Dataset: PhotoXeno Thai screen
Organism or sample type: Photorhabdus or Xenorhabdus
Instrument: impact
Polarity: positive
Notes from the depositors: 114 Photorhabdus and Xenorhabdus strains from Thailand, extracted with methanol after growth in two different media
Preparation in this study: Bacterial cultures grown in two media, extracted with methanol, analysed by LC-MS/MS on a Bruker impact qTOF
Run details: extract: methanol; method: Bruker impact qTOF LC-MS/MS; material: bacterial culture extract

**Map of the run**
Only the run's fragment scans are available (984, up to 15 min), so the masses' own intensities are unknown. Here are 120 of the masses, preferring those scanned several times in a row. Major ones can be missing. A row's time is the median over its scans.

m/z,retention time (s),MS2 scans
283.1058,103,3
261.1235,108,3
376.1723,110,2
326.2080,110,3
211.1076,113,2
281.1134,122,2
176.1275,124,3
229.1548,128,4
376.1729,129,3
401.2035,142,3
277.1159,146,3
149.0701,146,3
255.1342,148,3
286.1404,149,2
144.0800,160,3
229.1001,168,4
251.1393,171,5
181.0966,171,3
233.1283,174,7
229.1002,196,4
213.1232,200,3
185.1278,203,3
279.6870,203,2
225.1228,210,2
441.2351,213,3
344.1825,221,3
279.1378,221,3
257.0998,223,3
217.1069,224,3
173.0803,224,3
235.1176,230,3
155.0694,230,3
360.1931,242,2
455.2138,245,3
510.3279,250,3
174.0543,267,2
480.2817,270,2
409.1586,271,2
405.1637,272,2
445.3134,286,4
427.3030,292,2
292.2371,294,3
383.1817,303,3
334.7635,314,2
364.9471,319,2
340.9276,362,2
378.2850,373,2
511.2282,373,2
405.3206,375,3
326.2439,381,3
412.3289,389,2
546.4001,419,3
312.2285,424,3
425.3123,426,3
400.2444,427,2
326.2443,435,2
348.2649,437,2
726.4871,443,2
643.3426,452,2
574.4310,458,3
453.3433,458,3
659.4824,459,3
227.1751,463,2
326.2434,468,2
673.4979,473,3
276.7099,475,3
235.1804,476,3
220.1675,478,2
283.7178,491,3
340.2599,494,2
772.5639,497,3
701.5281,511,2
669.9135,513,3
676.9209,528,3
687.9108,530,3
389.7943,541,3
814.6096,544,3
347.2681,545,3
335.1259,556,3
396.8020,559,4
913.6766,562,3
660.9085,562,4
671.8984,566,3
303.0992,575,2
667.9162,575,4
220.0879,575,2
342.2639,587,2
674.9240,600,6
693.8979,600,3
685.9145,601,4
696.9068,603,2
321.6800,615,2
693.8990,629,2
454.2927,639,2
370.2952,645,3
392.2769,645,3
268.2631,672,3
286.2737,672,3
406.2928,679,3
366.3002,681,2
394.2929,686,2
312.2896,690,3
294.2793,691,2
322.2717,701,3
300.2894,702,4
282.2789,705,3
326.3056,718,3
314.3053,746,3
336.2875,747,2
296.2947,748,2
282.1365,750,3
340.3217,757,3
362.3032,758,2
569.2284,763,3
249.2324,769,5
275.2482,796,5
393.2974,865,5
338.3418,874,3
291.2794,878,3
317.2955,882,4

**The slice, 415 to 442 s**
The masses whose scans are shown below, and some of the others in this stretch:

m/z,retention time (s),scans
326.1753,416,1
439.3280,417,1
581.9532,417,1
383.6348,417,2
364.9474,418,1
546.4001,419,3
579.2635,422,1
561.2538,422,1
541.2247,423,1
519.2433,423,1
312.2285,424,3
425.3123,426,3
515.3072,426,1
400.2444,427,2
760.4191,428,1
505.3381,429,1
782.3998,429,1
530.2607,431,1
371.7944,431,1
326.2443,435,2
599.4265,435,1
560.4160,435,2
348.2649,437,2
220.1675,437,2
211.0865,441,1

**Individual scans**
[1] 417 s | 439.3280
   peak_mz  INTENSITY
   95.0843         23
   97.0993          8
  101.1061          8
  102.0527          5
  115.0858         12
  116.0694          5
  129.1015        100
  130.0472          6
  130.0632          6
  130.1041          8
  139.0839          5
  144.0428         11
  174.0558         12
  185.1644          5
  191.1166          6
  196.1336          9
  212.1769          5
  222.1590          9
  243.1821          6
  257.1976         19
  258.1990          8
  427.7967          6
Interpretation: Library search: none. Tentative formulas, best first: C28H43N2O2+ 0.26. Low-mass fragments fit 116.0694 C5H10NO2+, 115.0858 C5H11N2O+, 102.0527 C4H8NO2+, 101.1061 C5H13N2+, 97.0993 C7H13+.

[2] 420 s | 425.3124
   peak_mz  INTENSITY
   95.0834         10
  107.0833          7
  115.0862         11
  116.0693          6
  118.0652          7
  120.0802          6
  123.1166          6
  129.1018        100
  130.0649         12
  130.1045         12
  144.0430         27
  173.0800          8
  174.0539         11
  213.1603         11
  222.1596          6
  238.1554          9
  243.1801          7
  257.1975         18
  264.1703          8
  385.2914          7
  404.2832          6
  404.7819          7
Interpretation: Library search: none. Tentative formulas, best first: C27H41N2O2+ 0.34. Low-mass fragments fit 123.1166 C9H15+, 116.0693 C5H10NO2+, 115.0862 C5H11N2O+.

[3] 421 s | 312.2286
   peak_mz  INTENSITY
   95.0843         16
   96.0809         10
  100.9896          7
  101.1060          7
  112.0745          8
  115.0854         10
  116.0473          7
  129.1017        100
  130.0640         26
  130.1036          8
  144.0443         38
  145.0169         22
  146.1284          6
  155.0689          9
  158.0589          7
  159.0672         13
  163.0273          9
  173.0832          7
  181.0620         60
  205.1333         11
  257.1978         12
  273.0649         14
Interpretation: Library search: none. No confident formula. Low-mass fragments fit 146.1284 C6H16N3O+, 115.0854 C5H11N2O+, 101.1060 C5H13N2+, 96.0809 C6H10N+.

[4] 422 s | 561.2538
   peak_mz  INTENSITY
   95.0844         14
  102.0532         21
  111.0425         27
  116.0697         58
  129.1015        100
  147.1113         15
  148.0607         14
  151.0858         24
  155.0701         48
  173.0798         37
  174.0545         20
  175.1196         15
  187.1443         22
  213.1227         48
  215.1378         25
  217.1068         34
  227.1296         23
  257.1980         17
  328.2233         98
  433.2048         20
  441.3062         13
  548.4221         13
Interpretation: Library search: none. No confident formula. Low-mass fragments fit 116.0697 C5H10NO2+, 102.0532 C4H8NO2+.

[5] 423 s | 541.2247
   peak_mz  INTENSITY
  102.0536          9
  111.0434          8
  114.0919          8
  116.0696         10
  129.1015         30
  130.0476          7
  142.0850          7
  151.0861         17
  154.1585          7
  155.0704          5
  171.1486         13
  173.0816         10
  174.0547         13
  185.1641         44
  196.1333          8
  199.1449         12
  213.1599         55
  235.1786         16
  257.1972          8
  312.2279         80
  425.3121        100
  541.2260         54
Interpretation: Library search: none. No confident formula. Low-mass fragments fit 154.1585 C10H20N+, 116.0696 C5H10NO2+, 102.0536 C4H8NO2+.

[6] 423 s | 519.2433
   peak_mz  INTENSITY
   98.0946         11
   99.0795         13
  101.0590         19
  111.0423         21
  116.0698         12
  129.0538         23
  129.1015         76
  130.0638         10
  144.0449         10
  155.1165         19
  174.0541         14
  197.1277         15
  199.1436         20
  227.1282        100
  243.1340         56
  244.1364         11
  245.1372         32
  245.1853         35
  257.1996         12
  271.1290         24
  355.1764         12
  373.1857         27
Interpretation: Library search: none. No confident formula. Precursor loses C6H10O4 to 373.1857. Low-mass fragments fit 116.0698 C5H10NO2+, 98.0946 C6H12N+.

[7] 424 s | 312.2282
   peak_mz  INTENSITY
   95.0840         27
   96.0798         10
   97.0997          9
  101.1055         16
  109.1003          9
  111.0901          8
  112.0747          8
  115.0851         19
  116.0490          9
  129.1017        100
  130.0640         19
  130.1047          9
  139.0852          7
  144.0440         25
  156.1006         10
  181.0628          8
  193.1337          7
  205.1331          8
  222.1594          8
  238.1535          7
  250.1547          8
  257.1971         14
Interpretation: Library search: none. No confident formula. Low-mass fragments fit 115.0851 C5H11N2O+, 101.1055 C5H13N2+, 97.0997 C7H13+.

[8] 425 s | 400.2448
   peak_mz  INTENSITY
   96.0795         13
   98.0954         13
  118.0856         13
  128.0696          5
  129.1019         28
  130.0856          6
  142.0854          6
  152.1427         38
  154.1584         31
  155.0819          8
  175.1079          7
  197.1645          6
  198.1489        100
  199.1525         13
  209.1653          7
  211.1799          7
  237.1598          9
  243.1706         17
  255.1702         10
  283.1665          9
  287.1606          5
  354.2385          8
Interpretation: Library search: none. Tentative formulas, best first: C19H34N3O6+ 0.17. Low-mass fragments fit 154.1584 C10H20N+, 118.0856 C5H12NO2+, 98.0954 C6H12N+.

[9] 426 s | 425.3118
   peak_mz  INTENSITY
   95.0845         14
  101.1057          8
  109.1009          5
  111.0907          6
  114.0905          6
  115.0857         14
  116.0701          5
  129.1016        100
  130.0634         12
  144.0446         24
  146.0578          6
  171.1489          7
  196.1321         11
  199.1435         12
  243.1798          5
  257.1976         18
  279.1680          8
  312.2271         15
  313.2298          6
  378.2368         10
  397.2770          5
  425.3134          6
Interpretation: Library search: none. No confident formula. Low-mass fragments fit 116.0701 C5H10NO2+, 115.0857 C5H11N2O+, 101.1057 C5H13N2+.

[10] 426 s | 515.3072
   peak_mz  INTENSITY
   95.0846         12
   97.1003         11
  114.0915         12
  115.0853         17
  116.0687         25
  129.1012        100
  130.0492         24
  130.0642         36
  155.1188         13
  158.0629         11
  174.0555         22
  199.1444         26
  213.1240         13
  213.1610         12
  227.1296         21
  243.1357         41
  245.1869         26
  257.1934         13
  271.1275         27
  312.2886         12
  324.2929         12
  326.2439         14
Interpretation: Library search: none. Tentative formulas, best first: C29H43N2O6+ 0.14. Low-mass fragments fit 155.1188 C8H15N2O+, 116.0687 C5H10NO2+, 115.0853 C5H11N2O+, 97.1003 C7H13+.

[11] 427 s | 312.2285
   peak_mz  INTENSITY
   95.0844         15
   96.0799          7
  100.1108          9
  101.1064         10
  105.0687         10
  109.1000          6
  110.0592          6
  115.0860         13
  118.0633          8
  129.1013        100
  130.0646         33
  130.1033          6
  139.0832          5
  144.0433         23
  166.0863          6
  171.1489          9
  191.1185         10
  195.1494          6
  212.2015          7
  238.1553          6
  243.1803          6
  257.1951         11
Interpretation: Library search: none. No confident formula. Low-mass fragments fit 115.0860 C5H11N2O+, 101.1064 C5H13N2+, 100.1108 C6H14N+.

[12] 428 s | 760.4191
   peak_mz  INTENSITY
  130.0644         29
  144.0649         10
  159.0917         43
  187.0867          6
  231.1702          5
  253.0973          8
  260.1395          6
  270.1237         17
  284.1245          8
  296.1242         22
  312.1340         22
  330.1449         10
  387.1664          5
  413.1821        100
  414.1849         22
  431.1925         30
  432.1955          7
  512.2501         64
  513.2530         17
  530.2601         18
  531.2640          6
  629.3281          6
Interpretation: Ion C37H58N7O10+, likely [M+H]+ of C37H57N7O10; structure open. Confidence 0.82.
Assigned peaks: m/z 130.0644 C9H8N+ | m/z 144.0649 C6H10NO3+ | m/z 159.0917 C10H11N2+ | m/z 187.0867 C11H11N2O+

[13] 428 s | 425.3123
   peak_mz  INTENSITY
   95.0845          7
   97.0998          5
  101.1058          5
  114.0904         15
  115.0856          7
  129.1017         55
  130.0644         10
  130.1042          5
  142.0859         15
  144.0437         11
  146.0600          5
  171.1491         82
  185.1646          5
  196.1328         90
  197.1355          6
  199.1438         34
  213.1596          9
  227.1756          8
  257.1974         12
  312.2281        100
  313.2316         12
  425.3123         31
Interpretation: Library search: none. Tentative formulas, best first: C27H41N2O2+ 0.37. Low-mass fragments fit 115.0856 C5H11N2O+.

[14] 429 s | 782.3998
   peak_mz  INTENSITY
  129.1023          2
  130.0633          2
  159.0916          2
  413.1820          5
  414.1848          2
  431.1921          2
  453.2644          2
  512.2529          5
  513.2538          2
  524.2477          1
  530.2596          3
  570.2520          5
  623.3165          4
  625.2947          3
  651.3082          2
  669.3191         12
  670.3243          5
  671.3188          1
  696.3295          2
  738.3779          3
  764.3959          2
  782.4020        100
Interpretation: Comes out with scan 12, and the two masses fit one molecule, C37H57N7O10, as [M+H]+ there and [M+Na]+ here. That would make the ion C37H57N7NaO10+.
Assigned peaks: m/z 159.0916 C10H11N2+ | m/z 764.3959 C37H55N7NaO9+ loss of H2O | m/z 782.4020 C37H57N7NaO10+ precursor

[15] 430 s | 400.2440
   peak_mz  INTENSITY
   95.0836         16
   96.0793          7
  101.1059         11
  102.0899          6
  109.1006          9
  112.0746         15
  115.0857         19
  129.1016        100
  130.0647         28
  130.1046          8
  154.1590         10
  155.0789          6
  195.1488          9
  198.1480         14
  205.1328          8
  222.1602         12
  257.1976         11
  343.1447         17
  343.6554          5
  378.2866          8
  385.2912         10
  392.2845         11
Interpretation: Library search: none. No confident formula. Low-mass fragments fit 154.1590 C10H20N+, 115.0857 C5H11N2O+, 101.1059 C5H13N2+.

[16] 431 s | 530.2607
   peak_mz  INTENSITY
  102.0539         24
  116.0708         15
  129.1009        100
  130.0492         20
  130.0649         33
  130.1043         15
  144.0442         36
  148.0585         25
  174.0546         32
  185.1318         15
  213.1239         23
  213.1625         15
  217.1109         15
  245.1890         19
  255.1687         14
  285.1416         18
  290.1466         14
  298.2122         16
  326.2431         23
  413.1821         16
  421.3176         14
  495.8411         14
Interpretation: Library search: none. No confident formula. Low-mass fragments fit 116.0708 C5H10NO2+, 102.0539 C4H8NO2+.

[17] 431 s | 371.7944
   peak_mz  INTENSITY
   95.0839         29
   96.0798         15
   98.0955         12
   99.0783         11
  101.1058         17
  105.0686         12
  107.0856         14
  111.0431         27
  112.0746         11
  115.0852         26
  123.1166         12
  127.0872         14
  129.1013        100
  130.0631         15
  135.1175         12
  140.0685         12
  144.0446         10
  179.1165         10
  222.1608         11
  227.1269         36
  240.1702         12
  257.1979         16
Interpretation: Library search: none. No confident formula. Low-mass fragments fit 135.1175 C10H15+, 123.1166 C9H15+, 115.0852 C5H11N2O+, 107.0856 C8H11+, 101.1058 C5H13N2+, 98.0955 C6H12N+.

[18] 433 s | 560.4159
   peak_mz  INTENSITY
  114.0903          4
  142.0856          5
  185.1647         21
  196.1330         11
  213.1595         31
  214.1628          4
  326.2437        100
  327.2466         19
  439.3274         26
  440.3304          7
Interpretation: [M+H]+ of C31H53N5O4; a weak lead is CNC(C(=O)NC(C(=O)N(C)C(C(=O)N(C)C(C(=O)NCCc1ccccc1)C(C)C)C(C)C)C(C)C)C(C)C or something close to it. Confidence 0.55. Likely class: Carboxylic acids and derivatives.
Assigned peaks: m/z 142.0856 C7H12NO2+ | m/z 185.1647 C10H21N2O+ | m/z 196.1330 C11H18NO2+ | m/z 213.1595 C11H21N2O2+

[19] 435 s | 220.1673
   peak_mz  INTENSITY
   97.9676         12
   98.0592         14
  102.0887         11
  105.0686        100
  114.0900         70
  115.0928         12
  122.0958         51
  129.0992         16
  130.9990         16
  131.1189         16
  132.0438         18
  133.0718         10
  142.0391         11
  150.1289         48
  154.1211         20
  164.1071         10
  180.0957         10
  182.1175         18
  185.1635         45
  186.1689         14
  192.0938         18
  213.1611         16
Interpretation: Tentative composition C14H22NO+.

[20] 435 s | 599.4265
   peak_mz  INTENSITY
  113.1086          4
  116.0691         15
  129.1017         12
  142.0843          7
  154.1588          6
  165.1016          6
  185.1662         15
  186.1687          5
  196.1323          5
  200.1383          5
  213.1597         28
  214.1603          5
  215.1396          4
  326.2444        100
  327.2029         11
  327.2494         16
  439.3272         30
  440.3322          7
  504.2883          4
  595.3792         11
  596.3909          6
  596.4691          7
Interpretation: Ion C33H55N6O4+, likely [M+H]+ of C33H54N6O4; structure open. Confidence 0.91. Likely class: Carboxylic acids and derivatives.
Chance of each structure for C33H54N6O4 [M+H]+: Rhabdopeptide I, CNC(C(=O)NC(C(=O)N(C)C(C(=O)N(C)C(C(=O)NCCc1c[nH]c2ccccc12)C(C)C)C(C)C)C(C)C)C(C)C: 0.53 | CC(C)C(N)C(=O)N(C)C(C(=O)N(C)C(C(=O)N(C)C(C(=O)NCCc1c[nH]c2ccccc12)C(C)C)C(C)C)C(C)C (in silico): 0.03 | none of these: 0.44
Assigned peaks: m/z 116.0691 C5H10NO2+ | m/z 142.0843 C7H12NO2+ | m/z 154.1588 C10H20N+ | m/z 165.1016 C9H13N2O+ | m/z 196.1323 C11H18NO2+ | m/z 200.1383 C9H18N3O2+ | m/z 213.1597 C11H21N2O2+

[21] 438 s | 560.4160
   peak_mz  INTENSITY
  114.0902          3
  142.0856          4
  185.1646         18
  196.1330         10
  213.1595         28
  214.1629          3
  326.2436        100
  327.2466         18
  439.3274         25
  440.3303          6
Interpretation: [M+H]+ of C31H53N5O4; a weak lead is CNC(C(=O)NC(C(=O)N(C)C(C(=O)N(C)C(C(=O)NCCc1ccccc1)C(C)C)C(C)C)C(C)C)C(C)C or something close to it. Confidence 0.55. Likely class: Carboxylic acids and derivatives.
Assigned peaks: m/z 142.0856 C7H12NO2+ | m/z 185.1646 C10H21N2O+ | m/z 196.1330 C11H18NO2+ | m/z 213.1595 C11H21N2O2+

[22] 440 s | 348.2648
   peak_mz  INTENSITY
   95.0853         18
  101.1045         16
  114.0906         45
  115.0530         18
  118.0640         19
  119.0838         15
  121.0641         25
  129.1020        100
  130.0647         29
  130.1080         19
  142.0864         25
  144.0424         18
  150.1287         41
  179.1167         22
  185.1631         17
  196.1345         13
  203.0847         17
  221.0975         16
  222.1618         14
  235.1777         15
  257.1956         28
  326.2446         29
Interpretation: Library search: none. No confident formula. Low-mass fragments fit 150.1287 C10H16N+.

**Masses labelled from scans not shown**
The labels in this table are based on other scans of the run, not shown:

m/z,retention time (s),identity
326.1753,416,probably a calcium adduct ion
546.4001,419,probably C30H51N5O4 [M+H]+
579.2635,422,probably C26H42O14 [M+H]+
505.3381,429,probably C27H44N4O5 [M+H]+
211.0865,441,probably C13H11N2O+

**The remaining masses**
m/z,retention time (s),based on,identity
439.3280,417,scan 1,unlabelled
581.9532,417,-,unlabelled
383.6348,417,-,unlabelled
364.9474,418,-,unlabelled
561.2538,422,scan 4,unlabelled
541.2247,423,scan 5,unlabelled
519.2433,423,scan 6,unlabelled
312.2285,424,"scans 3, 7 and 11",unlabelled
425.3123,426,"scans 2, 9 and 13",unlabelled
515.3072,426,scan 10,unlabelled
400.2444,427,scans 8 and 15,unlabelled
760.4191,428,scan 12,probably C37H57N7O10 [M+H]+
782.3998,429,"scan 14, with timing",probably [M+Na]+ of the molecule that gives 760.4191 (C37H57N7O10)
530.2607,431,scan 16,unlabelled
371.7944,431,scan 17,unlabelled
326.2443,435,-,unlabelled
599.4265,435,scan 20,probably C33H54N6O4 [M+H]+
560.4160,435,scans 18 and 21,"tentatively CNC(C(=O)NC(C(=O)N(C)C(C(=O)N(C)C(C(=O)NCCc1ccccc1)C(C)C)C(C)C)C(C)C)C(C)C or an isomer, C31H53N5O4 [M+H]+"
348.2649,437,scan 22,unlabelled
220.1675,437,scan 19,tentatively C14H22NO+

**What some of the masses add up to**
- At 428 s, 2 masses probably come from one molecule, C37H57N7O10: 760.4191 [M+H]+ and 782.3998 [M+Na]+.